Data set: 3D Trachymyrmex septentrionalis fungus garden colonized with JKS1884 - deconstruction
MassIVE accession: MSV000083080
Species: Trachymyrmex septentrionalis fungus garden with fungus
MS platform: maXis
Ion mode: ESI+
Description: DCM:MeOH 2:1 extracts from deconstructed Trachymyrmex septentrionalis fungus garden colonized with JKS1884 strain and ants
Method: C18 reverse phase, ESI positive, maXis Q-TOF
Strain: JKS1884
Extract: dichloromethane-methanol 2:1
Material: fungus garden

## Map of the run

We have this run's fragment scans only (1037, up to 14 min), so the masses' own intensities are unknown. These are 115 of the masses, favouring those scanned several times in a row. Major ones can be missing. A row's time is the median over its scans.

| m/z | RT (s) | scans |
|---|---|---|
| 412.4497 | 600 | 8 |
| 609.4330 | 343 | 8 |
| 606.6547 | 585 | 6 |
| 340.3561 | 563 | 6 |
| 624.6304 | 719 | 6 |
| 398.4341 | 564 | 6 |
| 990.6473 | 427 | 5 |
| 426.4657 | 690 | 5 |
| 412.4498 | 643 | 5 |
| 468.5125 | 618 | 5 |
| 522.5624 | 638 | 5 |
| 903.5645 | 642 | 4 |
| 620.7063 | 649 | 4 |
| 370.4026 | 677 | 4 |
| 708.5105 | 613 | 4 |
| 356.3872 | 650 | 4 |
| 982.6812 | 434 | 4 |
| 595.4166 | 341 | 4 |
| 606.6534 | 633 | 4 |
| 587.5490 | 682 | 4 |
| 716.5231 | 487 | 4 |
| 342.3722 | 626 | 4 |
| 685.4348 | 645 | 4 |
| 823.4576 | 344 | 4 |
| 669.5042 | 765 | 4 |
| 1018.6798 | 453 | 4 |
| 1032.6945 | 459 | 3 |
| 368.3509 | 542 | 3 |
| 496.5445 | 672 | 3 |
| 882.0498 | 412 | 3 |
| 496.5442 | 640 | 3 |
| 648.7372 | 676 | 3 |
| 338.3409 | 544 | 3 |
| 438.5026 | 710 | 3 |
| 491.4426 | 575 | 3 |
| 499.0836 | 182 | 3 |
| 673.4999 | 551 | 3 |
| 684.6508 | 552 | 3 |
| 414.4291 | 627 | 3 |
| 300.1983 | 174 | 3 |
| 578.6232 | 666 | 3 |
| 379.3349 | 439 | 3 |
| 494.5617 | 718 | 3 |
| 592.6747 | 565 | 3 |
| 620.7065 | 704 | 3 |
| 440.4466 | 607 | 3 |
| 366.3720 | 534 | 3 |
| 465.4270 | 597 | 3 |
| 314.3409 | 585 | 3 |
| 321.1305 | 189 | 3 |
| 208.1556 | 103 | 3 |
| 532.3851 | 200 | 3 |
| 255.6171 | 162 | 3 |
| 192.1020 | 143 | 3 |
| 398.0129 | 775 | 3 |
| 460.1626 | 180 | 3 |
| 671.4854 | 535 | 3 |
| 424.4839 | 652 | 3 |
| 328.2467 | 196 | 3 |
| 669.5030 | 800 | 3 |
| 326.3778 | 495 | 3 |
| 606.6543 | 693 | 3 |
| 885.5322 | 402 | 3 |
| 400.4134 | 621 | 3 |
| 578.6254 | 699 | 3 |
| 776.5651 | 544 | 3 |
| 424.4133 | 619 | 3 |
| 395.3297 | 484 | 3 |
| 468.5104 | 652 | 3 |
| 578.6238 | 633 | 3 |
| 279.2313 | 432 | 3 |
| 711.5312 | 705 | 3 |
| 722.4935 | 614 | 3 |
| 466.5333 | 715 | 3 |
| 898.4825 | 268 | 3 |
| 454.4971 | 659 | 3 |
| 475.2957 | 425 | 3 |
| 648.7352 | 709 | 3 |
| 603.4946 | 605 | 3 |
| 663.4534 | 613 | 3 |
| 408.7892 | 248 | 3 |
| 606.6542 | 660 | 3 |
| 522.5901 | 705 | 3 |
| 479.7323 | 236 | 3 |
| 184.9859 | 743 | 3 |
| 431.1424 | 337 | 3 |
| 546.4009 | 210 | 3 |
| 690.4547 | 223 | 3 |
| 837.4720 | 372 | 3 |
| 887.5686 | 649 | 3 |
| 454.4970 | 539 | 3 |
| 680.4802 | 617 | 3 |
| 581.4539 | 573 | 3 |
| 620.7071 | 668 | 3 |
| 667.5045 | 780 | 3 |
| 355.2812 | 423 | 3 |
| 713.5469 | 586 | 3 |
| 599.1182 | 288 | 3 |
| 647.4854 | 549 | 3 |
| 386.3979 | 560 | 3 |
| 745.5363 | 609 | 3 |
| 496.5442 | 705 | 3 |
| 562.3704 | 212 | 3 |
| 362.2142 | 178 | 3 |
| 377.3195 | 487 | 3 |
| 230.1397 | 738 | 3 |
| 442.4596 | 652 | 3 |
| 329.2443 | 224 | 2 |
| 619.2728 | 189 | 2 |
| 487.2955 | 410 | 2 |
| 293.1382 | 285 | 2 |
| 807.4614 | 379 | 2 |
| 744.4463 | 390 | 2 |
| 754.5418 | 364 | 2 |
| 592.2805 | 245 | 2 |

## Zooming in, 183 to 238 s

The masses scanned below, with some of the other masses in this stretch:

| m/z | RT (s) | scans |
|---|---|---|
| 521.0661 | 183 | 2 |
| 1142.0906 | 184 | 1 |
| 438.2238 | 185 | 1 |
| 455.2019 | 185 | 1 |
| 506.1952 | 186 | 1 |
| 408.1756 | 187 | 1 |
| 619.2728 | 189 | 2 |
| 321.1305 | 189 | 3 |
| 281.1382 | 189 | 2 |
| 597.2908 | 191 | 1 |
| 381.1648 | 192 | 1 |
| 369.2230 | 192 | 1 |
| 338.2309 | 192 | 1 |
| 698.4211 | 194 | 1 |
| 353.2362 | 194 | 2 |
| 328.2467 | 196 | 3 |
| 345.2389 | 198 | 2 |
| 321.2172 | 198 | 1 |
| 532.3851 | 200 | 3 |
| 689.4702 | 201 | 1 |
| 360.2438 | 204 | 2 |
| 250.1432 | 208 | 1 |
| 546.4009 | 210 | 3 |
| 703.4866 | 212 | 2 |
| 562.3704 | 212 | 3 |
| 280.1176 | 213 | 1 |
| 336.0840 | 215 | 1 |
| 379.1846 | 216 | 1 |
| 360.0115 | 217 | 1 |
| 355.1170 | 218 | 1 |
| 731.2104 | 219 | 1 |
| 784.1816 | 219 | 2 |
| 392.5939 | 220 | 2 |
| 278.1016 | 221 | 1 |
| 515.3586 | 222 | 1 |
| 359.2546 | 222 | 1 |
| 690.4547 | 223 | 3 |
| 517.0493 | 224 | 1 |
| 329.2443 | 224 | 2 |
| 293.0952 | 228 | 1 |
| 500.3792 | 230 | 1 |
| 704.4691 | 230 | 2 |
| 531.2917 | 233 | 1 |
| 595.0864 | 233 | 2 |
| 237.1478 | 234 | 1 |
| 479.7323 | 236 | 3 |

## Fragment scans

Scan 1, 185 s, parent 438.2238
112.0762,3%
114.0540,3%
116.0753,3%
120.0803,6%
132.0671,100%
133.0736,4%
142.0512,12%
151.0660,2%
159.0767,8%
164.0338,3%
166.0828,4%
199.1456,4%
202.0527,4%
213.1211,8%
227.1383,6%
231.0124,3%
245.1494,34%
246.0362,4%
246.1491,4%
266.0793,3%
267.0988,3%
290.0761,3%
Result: Ion C21H32N3O7+, likely [M+H]+ of C21H31N3O7; structure open.

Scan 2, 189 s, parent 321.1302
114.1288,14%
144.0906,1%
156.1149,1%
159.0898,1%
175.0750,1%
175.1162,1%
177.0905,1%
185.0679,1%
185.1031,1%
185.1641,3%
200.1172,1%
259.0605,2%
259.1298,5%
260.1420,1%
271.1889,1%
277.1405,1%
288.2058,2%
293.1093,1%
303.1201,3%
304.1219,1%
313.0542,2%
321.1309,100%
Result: Ion formula probably C15H22NaO6+. This scan alone may not settle the call.

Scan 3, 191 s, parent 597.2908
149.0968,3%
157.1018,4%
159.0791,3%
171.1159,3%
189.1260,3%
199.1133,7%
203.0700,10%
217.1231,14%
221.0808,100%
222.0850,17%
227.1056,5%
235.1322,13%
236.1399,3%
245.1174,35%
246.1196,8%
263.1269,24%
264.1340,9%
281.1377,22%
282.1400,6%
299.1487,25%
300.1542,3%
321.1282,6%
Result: Ion formula probably C30H45O12+.
Peak formulas, by exact mass: 203.0700 C12H11O3+; 217.1231 C14H17O2+; 221.0808 C12H13O4+; 235.1322 C14H19O3+; 245.1174 C15H17O3+; 263.1269 C15H19O4+; 281.1377 C15H21O5+; 299.1487 C15H23O6+; 321.1282 C24H17O+

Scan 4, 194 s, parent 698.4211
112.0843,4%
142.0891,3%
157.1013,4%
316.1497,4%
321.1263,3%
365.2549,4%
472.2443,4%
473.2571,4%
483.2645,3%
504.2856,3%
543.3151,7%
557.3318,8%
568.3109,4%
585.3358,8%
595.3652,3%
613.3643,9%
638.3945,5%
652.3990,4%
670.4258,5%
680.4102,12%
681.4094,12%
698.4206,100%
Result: Precursor loses H2O to 680.4102, CO to 670.4258. Fragments with one fitting formula: 157.1013 C12H13+.

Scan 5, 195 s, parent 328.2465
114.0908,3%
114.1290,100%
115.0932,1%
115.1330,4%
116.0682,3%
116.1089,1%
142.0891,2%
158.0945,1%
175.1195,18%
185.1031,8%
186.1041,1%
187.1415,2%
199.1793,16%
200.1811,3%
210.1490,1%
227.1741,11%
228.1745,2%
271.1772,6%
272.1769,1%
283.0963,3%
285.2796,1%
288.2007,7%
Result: Ion formula probably C18H34NO4+. This scan alone may not settle the call.

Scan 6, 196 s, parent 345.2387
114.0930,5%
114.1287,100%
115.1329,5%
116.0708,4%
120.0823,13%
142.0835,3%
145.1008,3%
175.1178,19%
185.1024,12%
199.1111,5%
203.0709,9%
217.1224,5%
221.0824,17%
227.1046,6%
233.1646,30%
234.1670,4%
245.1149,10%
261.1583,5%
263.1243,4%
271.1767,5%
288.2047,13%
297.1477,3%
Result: Tentative formulas, best first: C17H33N2O5+ 0.09. Fragments with one fitting formula: 114.1287 C7H16N+.

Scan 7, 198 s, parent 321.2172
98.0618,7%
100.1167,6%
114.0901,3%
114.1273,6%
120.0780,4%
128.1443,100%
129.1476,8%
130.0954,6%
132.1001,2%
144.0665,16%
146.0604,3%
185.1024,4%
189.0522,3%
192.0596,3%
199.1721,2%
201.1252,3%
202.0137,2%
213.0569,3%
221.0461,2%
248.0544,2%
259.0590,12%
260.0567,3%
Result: Ion formula probably C18H29N2O3+.
Peak formulas, by exact mass: 114.1273 C7H16N+; 128.1443 C8H18N+; 144.0665 C6H10NO3+

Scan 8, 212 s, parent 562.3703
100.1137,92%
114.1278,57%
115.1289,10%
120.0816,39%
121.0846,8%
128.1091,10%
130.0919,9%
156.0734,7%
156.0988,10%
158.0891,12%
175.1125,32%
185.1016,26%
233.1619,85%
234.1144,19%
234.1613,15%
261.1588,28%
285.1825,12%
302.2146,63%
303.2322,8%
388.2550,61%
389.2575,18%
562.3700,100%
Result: Fragments with one fitting formula: 120.0816 C8H10N+, 114.1278 C7H16N+. Often a marker: 120.0816 (phenylalanine immonium); isomers are possible.

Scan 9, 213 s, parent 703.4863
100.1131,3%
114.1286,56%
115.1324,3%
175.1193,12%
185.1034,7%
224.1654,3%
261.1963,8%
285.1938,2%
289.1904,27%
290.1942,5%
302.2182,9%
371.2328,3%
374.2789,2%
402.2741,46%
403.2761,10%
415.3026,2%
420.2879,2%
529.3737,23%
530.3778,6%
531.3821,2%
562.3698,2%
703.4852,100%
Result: Ion formula probably C36H63N8O6+.
Structure candidates for C36H62N8O6 [M+H]+, most likely first: CCC(C)C(C(=O)NC(CCCN=C(N)N)C(=O)O)N(C)C(=O)C(CC(C)C)NC(=O)C(Cc1ccccc1)NC(=O)C(CC(C)C)N(C)C 0.17; none of these 0.83
Peak formulas, by exact mass: 100.1131 C6H14N+; 114.1286 C7H16N+; 175.1193 C6H15N4O2+; 185.1034 C7H13N4O2+; 224.1654 C13H22NO2+; 261.1963 C16H25N2O+; 302.2182 C13H28N5O3+; 415.3026 C19H39N6O4+; 562.3698 C28H48N7O5+; 703.4852 C36H63N8O6+ (precursor)

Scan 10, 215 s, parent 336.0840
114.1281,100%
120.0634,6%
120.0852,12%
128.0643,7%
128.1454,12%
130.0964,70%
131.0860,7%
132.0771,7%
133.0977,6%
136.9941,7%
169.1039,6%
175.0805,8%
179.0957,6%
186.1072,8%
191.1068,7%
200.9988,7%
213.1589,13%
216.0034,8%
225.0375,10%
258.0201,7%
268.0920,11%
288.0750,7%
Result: Ion formula C17H15NNaO5+; adduct and structure open. Another ion of the same compound would help confirm this. Some main peaks are unassigned, so the spectrum may be mixed.

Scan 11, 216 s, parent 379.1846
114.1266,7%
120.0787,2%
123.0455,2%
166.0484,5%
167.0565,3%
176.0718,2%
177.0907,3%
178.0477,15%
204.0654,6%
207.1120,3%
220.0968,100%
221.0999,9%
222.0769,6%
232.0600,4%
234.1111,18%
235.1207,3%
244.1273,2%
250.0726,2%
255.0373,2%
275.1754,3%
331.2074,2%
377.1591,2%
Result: Tentative formulas, best first: C19H27N2O6+ 0.11.

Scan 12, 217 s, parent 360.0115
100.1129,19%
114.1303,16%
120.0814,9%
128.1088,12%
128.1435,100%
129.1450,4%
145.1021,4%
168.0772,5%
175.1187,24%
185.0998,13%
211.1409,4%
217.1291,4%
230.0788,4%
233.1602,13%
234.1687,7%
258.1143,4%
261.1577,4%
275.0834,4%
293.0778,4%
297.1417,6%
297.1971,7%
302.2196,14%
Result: Fragments with one fitting formula: 128.1435 C8H18N+, 120.0814 C8H10N+, 100.1129 C6H14N+.

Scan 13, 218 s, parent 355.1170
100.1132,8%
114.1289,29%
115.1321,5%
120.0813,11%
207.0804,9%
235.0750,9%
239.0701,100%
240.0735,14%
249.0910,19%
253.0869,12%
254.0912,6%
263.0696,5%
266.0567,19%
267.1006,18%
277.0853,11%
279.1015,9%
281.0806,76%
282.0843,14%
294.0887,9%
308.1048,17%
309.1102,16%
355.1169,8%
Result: Tentative formulas, best first: C12H23N2O8S+ 0.08. Fragments with one fitting formula: 120.0813 C8H10N+.

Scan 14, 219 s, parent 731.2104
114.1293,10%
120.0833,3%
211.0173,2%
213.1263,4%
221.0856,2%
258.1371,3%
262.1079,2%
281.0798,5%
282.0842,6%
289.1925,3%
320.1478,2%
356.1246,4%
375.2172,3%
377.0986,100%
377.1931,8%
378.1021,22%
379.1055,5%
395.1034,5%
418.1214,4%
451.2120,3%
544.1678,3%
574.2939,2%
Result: Ion formula probably C40H36NaO12+. This scan alone may not settle the call.
Peak formulas, by exact mass: 213.1263 C13H18NaO+; 395.1034 C27H16NaO2+

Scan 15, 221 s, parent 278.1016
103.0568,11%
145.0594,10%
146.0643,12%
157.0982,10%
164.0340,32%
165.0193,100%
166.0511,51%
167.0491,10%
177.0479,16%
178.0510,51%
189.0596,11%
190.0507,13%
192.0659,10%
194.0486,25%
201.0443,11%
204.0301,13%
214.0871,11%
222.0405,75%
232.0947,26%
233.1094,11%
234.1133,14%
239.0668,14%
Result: Ion C14H16NO5+, likely [M+H]+ of C14H15NO5; structure open.
Peak formulas, by exact mass: 164.0340 C8H6NO3+; 165.0193 C8H5O4+; 166.0511 C8H8NO3+; 167.0491 C12H7O+; 178.0510 C9H8NO3+; 190.0507 C10H8NO3+ (C4H8O2 lost); 192.0659 C10H10NO3+ (C4H6O2 lost); 204.0301 C10H6NO4+ (C4H10O lost); 214.0871 C13H12NO2+ (CH2O2 + H2O lost); 222.0405 C10H8NO5+ (C4H8 lost); 234.1133 C13H16NO3+ (CO2 lost)

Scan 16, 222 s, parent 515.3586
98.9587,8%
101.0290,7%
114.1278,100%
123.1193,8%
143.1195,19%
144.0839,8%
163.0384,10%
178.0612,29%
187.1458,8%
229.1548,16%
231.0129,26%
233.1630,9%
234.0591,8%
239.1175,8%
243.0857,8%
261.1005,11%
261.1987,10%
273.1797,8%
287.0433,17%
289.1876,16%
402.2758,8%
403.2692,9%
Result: Ion formula probably C29H47N4O4+.
Peak formulas, by exact mass: 114.1278 C7H16N+; 163.0384 C9H7O3+; 178.0612 C8H8N3O2+; 229.1548 C11H21N2O3+; 239.1175 C15H15N2O+; 261.1005 C14H15NO4+•; 289.1876 C12H25N4O4+; 402.2758 C23H36N3O3+; 403.2692 C22H35N4O3+

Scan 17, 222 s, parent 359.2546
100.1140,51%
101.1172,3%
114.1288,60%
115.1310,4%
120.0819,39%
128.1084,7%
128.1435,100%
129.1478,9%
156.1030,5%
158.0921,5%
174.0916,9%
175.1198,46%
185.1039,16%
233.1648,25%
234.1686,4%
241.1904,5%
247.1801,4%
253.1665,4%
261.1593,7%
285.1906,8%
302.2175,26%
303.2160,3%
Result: Fragments with one fitting formula: 156.1030 C8H14NO2+, 128.1435 C8H18N+, 120.0819 C8H10N+, 114.1288 C7H16N+. Often a marker: 120.0819 (phenylalanine immonium); isomers are possible.

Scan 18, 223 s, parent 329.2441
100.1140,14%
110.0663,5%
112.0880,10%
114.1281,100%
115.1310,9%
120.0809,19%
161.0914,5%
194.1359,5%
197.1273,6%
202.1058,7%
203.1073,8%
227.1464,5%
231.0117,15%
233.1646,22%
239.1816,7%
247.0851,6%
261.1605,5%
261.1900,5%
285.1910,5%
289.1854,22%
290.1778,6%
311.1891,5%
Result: Fragments with one fitting formula: 120.0809 C8H10N+, 114.1281 C7H16N+. Often a marker: 120.0809 (phenylalanine immonium); isomers are possible.

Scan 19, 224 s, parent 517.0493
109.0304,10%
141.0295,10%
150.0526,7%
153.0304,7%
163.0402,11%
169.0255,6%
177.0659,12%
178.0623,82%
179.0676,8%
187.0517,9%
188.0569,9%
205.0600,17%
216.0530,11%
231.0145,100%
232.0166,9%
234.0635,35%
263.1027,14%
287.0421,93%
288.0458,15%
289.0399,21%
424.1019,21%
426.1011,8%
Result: Ion C20H22ClN2O8S2+, likely [M+H]+ of C20H21ClN2O8S2; structure open.
Structure candidates for C20H21ClN2O8S2 [M+H]+, most likely first: COc1ccc(C2SSC34CC5(O)C(Cl)C=CC(O)C5ON3C(=O)C2NC4=O)c(O)c1OC 0.41; COc1cc(C2SSC34CC5(O)C(Cl)C=CC(O)C5ON3C(=O)C2NC4=O)cc(O)c1OC 0.07; COc1cc(OC)c(O)c(C2SSC34CC5(O)C(Cl)C=CC(O)C5ON3C(=O)C2NC4=O)c1 0.06; none of these 0.46
Peak formulas, by exact mass: 141.0295 C5H5N2O3+; 153.0304 C6H5N2O3+; 163.0402 C9H7O3+; 177.0659 C9H9N2O2+; 178.0623 C7H13ClNO2+; 187.0517 C9H12ClO2+; 188.0569 C8H14NS2+; 205.0600 C10H9N2O3+; 263.1027 C13H15N2O4+; 424.1019 C19H21ClN2O7+•

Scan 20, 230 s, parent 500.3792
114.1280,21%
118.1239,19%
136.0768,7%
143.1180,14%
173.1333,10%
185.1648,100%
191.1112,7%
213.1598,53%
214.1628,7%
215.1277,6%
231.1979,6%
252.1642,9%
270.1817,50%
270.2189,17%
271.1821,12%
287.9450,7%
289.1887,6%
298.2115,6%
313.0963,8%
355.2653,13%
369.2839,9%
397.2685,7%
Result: Fragments with one fitting formula: 173.1333 C13H17+, 136.0768 C8H10NO+, 114.1280 C7H16N+.

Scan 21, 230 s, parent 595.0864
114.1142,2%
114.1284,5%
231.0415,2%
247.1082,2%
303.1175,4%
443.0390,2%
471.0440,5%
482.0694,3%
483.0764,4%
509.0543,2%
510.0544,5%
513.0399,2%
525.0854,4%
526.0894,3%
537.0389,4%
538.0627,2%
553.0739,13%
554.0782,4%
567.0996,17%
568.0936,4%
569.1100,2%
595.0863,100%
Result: Fragments with one fitting formula: 114.1284 C7H16N+.

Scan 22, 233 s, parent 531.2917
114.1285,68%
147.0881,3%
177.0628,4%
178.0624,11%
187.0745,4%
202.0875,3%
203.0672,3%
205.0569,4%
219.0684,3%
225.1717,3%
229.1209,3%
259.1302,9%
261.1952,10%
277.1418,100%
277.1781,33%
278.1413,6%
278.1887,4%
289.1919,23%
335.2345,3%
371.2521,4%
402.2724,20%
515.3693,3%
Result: Ion formula C28H44NaO8+; adduct and structure open. This scan alone may not settle the call.
Peak formulas, by exact mass: 178.0624 C10H10O3+•; 259.1302 C14H20NaO3+; 277.1418 C14H22NaO4+; 277.1781 C15H26NaO3+

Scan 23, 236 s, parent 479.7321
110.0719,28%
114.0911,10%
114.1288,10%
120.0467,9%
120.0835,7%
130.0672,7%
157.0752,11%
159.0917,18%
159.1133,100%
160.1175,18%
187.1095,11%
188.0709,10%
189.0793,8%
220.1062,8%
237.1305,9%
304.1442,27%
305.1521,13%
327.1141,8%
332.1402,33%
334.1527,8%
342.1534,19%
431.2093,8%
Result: Fragments with one fitting formula: 159.1133 C7H15N2O2+, 159.0917 C10H11N2+, 114.1288 C7H16N+. Often a marker: 159.0917 (tryptophan immonium); isomers are possible.

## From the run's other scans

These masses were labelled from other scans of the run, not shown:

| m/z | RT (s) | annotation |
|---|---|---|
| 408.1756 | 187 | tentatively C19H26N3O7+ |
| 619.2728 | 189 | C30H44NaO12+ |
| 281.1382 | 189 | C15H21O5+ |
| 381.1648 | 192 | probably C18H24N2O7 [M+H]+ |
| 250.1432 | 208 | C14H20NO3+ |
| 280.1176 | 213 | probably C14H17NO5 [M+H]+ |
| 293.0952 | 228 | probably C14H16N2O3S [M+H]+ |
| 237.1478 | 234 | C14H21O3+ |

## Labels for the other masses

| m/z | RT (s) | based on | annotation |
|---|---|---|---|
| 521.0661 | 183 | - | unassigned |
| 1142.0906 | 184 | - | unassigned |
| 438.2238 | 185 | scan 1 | probably C21H31N3O7 [M+H]+ |
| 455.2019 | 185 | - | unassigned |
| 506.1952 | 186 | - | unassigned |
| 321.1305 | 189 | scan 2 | tentatively C15H22NaO6+ |
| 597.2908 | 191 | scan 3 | tentatively C30H45O12+ |
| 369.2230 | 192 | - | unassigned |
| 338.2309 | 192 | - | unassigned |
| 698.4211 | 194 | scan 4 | unassigned |
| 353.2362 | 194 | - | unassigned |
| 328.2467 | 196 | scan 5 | tentatively C18H34NO4+ |
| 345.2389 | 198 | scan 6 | unassigned |
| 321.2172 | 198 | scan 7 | tentatively C18H29N2O3+ |
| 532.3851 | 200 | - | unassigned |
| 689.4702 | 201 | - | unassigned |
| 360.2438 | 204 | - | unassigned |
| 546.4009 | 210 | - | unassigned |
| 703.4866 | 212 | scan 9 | tentatively C36H63N8O6+ |
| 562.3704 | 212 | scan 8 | unassigned |
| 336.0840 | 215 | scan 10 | probably C17H15NNaO5+ (the spectrum may be mixed) |
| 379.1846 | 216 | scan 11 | unassigned |
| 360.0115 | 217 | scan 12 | unassigned |
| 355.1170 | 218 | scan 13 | unassigned |
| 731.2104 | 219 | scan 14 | tentatively C40H36NaO12+ |
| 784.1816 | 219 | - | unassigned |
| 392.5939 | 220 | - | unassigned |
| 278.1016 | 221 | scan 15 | probably C14H15NO5 [M+H]+ |
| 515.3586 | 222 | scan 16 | tentatively C29H47N4O4+ |
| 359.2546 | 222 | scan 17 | unassigned |
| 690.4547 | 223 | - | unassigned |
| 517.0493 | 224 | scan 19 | probably C20H21ClN2O8S2 [M+H]+ |
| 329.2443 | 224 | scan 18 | unassigned |
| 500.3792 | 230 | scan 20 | unassigned |
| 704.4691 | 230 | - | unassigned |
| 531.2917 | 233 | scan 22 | probably C28H44NaO8+ |
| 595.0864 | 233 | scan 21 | unassigned |
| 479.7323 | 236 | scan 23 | unassigned |